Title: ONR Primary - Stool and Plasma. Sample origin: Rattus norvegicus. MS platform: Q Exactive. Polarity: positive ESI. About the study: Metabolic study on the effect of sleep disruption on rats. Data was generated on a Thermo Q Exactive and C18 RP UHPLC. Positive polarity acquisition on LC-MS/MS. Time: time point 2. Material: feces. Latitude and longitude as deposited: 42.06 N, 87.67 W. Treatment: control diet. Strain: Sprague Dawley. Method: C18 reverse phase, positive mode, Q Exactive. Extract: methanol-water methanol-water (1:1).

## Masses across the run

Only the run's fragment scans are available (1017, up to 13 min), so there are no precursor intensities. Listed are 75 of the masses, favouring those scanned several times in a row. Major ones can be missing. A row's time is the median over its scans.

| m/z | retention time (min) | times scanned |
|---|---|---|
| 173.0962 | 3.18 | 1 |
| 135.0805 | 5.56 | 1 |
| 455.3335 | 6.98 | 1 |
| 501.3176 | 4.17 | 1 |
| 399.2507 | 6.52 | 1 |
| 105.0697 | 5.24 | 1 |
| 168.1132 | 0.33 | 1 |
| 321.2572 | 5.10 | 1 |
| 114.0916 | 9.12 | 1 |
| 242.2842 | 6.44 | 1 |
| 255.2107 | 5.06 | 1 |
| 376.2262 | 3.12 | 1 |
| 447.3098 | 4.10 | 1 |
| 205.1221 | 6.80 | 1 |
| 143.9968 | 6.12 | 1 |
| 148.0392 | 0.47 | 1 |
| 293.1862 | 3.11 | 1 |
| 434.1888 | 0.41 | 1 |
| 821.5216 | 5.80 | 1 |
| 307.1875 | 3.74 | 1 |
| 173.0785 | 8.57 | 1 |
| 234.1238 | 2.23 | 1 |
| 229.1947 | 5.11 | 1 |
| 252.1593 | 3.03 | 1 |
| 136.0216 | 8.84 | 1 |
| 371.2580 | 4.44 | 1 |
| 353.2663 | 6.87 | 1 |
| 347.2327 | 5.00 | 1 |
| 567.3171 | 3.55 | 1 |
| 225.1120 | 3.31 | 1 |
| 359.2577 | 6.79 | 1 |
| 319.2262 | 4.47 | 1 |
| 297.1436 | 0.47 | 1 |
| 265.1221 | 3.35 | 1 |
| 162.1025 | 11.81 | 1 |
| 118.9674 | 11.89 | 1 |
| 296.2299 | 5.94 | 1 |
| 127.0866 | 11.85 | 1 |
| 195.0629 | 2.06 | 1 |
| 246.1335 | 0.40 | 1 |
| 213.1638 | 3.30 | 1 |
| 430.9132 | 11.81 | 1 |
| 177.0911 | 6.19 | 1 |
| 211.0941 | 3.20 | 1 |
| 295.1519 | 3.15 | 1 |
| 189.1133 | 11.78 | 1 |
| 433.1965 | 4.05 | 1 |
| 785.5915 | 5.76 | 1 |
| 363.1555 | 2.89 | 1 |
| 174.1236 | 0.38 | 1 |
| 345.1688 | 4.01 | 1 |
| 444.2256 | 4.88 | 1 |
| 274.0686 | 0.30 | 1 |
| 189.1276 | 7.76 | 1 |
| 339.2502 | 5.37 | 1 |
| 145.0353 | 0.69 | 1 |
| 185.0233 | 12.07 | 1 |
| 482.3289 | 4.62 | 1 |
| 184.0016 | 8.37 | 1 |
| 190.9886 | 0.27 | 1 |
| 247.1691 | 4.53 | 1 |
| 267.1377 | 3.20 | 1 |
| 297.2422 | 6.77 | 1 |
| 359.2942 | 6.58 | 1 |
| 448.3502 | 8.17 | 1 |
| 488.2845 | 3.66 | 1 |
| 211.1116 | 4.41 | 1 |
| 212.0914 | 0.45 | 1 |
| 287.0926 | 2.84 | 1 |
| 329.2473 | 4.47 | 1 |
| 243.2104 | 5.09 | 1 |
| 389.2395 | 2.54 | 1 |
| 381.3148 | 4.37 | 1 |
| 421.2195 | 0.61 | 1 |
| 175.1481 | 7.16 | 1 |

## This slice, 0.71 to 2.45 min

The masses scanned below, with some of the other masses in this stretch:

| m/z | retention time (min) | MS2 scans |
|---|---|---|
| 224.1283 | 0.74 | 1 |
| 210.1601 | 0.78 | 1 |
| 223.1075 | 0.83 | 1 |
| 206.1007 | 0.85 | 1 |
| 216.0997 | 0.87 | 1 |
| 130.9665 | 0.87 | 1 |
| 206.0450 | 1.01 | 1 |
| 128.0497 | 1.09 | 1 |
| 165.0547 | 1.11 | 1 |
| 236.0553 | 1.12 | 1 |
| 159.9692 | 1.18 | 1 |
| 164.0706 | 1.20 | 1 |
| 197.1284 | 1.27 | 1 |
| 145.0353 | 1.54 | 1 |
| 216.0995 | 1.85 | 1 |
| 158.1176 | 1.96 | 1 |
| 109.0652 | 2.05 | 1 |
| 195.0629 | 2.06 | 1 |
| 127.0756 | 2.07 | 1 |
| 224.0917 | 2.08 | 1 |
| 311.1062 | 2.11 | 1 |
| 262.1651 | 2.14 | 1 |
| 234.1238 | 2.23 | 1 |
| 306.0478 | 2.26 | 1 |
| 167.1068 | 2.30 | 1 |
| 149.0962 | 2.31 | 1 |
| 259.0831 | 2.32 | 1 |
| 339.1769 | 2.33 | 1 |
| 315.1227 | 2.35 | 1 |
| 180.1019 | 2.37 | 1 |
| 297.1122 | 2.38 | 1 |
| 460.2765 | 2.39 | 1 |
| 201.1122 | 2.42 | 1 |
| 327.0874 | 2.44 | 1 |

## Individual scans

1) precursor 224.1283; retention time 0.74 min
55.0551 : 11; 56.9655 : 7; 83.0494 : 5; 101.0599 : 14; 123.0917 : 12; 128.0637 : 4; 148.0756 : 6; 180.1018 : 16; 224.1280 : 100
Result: Tentative composition C12H18NO3+. This scan alone may not settle the call. (p = 0.87).
Fragment ions: 224.1280 = C12H18NO3+ precursor | 180.1018 = C10H14NO2+ | 148.0756 = C9H10NO+ | 101.0599 = C5H9O2+ | 83.0494 = C5H7O+ | 55.0551 = C4H7+

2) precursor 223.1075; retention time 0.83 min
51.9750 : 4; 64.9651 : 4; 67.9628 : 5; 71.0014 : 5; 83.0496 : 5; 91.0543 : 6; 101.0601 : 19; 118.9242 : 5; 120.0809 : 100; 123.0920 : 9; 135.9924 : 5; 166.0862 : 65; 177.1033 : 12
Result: Likely Glycyl-phenylalanine, NCC(=O)NC(Cc1ccccc1)C(=O)O or a close isomer (C11H14N2O3, [M+H]+). (p = 0.89). Likely class: Carboxylic acids and derivatives.
Fragment ions: 177.1033 = C10H13N2O+ | 166.0862 = C9H12NO2+ | 123.0920 = C7H11N2+ | 120.0809 = C8H10N+ | 101.0601 = C5H9O2+ | 91.0543 = C7H7+ | 83.0496 = C5H7O+

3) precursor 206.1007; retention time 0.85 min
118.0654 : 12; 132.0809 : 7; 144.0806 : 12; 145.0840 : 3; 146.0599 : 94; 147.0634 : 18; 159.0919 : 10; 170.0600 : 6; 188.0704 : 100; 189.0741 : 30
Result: [M+H]+ of C11H12N2O2, probably Tryptophan, NC(Cc1c[nH]c2ccccc12)C(=O)O. What was isolated is the M+1 isotope of that ion. (p = 0.79)

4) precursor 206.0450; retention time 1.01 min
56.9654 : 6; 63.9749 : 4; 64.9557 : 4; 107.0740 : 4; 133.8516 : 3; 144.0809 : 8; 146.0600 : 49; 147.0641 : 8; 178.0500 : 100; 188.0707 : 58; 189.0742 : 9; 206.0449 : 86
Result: [M+H]+ of C10H7NO4, probably xanthurenic acid, O=C(O)c1cc(O)c2cccc(O)c2n1. (p = 0.74). Likely class: Quinolines and derivatives.
Fragment ions: 206.0449 = C10H8NO4+ precursor | 178.0500 = C9H8NO3+
Candidates for C10H7NO4 [M+H]+, with the chance of each: 0.74 xanthurenic acid, O=C(O)c1cc(O)c2cccc(O)c2n1 | 0.26 not listed

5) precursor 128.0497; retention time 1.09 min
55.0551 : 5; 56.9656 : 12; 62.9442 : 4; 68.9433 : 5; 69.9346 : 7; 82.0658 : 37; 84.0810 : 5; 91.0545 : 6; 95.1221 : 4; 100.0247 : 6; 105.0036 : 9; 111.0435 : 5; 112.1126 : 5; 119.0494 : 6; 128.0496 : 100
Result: Tentative composition C9H6N+. Another ion of the same compound would help confirm this.

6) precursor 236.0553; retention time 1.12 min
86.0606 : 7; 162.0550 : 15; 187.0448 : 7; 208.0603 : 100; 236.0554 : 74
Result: C11H10NO5+; most likely C11H9NO5 as [M+H]+. No structure assigned. (p = 0.73).
Fragment ions: 236.0554 = C11H10NO5+ precursor | 208.0603 = C10H10NO4+ | 162.0550 = C9H8NO2+
Candidates for C11H9NO5 [M+H]+, with the chance of each: 0.24 O=C(O)c1cc(=O)c2c(CO)ccc(O)c2[nH]1 | 0.04 O=C1CCn2c1cc1c(c2=O)COC(=O)C1O | 0.03 2-(4-methyl-3-oxo-1,4-benzoxazin-6-yl)-2-oxoacetic acid, CN1C(=O)COc2ccc(C(=O)C(=O)O)cc21 | 0.69 not listed

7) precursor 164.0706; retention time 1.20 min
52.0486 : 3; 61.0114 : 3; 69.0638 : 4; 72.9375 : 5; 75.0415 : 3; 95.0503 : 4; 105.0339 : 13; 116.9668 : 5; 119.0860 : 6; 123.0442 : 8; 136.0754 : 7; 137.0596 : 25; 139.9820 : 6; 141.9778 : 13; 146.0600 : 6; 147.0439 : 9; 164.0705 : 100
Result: The ion is C9H10NO2+. This scan alone may not settle the call. (p = 0.90).
Fragment ions: 164.0705 = C9H10NO2+ precursor | 147.0439 = C9H7O2+ | 146.0600 = C9H8NO+ | 137.0596 = C8H9O2+ | 136.0754 = C8H10NO+ | 123.0442 = C7H7O2+ | 105.0339 = C7H5O+

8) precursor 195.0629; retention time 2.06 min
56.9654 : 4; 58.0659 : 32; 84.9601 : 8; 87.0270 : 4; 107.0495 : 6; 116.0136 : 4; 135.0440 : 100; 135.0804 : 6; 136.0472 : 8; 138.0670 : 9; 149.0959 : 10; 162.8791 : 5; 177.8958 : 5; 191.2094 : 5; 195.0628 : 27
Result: Tentative composition C8H12NaO4+. Another ion of the same compound would help confirm this. (p = 0.79).
Fragment ions: 195.0628 = C8H12NaO4+ precursor | 135.0440 = C8H7O2+ | 107.0495 = C7H7O+

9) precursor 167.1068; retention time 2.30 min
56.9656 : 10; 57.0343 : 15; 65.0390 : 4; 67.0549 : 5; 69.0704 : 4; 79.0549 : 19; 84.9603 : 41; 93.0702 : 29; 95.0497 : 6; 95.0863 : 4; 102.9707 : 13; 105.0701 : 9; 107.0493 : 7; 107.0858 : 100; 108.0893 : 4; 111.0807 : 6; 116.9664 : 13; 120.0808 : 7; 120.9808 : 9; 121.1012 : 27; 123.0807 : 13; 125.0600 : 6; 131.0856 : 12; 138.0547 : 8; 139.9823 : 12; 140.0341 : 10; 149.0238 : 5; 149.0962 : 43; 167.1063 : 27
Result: The ion is C10H15O2+. (p = 1.00).
Fragment ions: 167.1063 = C10H15O2+ precursor | 149.0962 = C10H13O+ | 131.0856 = C10H11+ | 125.0600 = C7H9O2+ | 123.0807 = C8H11O+ | 121.1012 = C9H13+ | 111.0807 = C7H11O+ | 107.0858 = C8H11+ | 107.0493 = C7H7O+ | 105.0701 = C8H9+ | 95.0497 = C6H7O+ | 93.0702 = C7H9+ | 79.0549 = C6H7+ | 69.0704 = C5H9+ | 67.0549 = C5H7+ | 57.0343 = C3H5O+

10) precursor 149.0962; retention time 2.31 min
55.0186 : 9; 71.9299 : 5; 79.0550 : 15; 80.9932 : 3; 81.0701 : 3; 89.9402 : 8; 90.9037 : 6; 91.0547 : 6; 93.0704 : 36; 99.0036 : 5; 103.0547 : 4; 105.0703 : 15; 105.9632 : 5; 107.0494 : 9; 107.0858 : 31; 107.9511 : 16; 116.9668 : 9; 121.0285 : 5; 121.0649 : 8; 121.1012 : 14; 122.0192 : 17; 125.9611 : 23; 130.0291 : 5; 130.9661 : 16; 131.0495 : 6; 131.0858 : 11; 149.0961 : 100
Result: The ion is C10H13O+. (p = 1.00).
Fragment ions: 149.0961 = C10H13O+ precursor | 131.0858 = C10H11+ | 121.1012 = C9H13+ | 121.0649 = C8H9O+ | 107.0858 = C8H11+ | 107.0494 = C7H7O+ | 105.0703 = C8H9+ | 103.0547 = C8H7+ | 93.0704 = C7H9+ | 91.0547 = C7H7+ | 81.0701 = C6H9+ | 79.0550 = C6H7+ | 55.0186 = C3H3O+
Candidates for C10H14O2 [M+H-H2O]+, with the chance of each: 0.04 4-cyclohexa-1,5-dien-1-ylbutanoic acid, O=C(O)CCCC1=CCCC=C1 | 0.96 not listed

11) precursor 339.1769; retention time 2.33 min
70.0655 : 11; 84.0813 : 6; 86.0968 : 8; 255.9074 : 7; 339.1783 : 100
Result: [M+H]+ of C14H22N6O4; best candidate, uncertain: CNC(C(=O)OCCOCn1cnc2c(=O)[nH]c(N)nc21)C(C)C. (p = 0.69).
Fragment ions: 339.1783 = C14H23N6O4+ precursor | 86.0968 = C5H12N+ | 84.0813 = C5H10N+ | 70.0655 = C4H8N+
Candidates for C14H22N6O4 [M+H]+, with the chance of each: 0.69 CNC(C(=O)OCCOCn1cnc2c(=O)[nH]c(N)nc21)C(C)C | 0.31 not listed

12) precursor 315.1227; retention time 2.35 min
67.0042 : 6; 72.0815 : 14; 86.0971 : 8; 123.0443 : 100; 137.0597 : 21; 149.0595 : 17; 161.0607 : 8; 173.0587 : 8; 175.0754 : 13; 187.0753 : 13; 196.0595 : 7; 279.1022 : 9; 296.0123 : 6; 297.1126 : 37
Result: C18H19O5+; most likely C18H18O5 as [M+H]+. No structure assigned. (p = 0.75).
Fragment ions: 297.1126 = C18H17O4+ | 279.1022 = C18H15O3+ | 187.0753 = C12H11O2+ | 175.0754 = C11H11O2+ | 161.0607 = C10H9O2+ | 149.0595 = C9H9O2+ | 137.0597 = C8H9O2+ | 123.0443 = C7H7O2+

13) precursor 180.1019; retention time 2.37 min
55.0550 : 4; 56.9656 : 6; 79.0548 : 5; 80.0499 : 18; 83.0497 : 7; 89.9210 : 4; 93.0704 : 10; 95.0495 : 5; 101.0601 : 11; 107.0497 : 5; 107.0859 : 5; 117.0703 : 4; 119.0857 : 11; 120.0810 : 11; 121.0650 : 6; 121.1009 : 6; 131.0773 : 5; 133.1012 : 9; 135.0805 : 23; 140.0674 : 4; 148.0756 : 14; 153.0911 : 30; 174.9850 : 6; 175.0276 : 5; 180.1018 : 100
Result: The ion is C10H14NO2+. May be an in-source fragment. (p = 0.99).
Fragment ions: 180.1018 = C10H14NO2+ precursor | 153.0911 = C9H13O2+ | 148.0756 = C9H10NO+ | 135.0805 = C9H11O+ | 121.1009 = C9H13+ | 121.0650 = C8H9O+ | 120.0810 = C8H10N+ | 119.0857 = C9H11+ | 117.0703 = C9H9+ | 107.0859 = C8H11+ | 107.0497 = C7H7O+ | 101.0601 = C5H9O2+ | 95.0495 = C6H7O+ | 93.0704 = C7H9+ | 83.0497 = C5H7O+ | 80.0499 = C5H6N+ | 79.0548 = C6H7+ | 55.0550 = C4H7+

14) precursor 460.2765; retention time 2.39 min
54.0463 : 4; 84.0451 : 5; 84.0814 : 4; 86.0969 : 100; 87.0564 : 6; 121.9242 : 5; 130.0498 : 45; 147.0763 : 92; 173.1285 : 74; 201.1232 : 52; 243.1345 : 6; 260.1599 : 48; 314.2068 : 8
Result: C20H38N5O7+; most likely C20H37N5O7 as [M+H]+. No structure assigned. (p = 1.00).
Fragment ions: 314.2068 = C15H28N3O4+ | 260.1599 = C11H22N3O4+ | 243.1345 = C11H19N2O4+ | 201.1232 = C9H17N2O3+ | 173.1285 = C8H17N2O2+ | 147.0763 = C5H11N2O3+ | 130.0498 = C5H8NO3+ | 87.0564 = C3H7N2O+ | 86.0969 = C5H12N+ | 84.0814 = C5H10N+ | 84.0451 = C4H6NO+

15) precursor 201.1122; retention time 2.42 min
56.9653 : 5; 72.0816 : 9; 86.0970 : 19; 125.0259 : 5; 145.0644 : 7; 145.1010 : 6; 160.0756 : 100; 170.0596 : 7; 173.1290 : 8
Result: Formula: undetermined. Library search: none.

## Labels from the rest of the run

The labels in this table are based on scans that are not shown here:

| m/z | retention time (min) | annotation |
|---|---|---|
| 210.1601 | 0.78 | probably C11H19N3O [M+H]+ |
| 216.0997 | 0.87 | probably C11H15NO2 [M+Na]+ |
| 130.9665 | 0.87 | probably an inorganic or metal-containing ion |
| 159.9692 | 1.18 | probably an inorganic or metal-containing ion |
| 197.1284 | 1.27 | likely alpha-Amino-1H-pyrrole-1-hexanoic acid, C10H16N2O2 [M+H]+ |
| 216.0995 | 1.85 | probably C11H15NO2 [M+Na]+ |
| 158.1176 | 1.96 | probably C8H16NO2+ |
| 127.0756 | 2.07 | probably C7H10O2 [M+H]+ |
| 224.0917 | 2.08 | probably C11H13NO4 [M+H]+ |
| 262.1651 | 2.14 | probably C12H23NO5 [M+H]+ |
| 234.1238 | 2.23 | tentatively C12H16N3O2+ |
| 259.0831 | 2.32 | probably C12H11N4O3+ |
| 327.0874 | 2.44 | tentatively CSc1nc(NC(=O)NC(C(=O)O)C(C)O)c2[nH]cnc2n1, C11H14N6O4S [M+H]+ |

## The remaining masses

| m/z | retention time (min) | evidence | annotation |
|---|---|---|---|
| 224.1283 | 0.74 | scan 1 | tentatively C12H18NO3+ |
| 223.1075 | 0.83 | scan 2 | likely Glycyl-phenylalanine or an isomer, C11H14N2O3 [M+H]+ |
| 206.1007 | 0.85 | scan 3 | perhaps an isotope peak of C11H13N2O2+ |
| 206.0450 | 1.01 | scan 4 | likely xanthurenic acid, C10H7NO4 [M+H]+ |
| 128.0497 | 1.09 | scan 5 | tentatively C9H6N+ |
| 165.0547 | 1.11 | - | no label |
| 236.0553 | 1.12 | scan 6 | probably C11H9NO5 [M+H]+ |
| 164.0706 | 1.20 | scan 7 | probably C9H10NO2+ |
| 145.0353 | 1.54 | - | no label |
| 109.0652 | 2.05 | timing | probably [M+H-H2O]+ of the molecule that gives 127.0756 (C7H10O2) |
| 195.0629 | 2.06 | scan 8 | tentatively C8H12NaO4+ |
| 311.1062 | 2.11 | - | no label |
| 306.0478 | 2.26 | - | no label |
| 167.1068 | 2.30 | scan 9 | C10H15O2+ |
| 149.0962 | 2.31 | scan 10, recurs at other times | C10H13O+ (perhaps background, or a peak's tail) |
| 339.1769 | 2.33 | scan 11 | tentatively CNC(C(=O)OCCOCn1cnc2c(=O)[nH]c(N)nc21)C(C)C, C14H22N6O4 [M+H]+ |
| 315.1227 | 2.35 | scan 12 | probably C18H18O5 [M+H]+ |
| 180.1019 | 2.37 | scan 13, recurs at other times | C10H14NO2+ (perhaps background, or a peak's tail) |
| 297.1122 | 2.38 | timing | probably [M+H-H2O]+ of the molecule that gives 315.1227 (C18H18O5) |
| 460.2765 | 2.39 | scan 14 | probably C20H37N5O7 [M+H]+ |
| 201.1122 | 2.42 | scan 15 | no label |

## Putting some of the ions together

- At 2.07 min, 2 masses probably come from one molecule, C7H10O2: 127.0756 [M+H]+ and 109.0652 [M+H-H2O]+.
- At 2.35 min, 2 masses probably come from one molecule, C18H18O5: 315.1227 [M+H]+ and 297.1122 [M+H-H2O]+.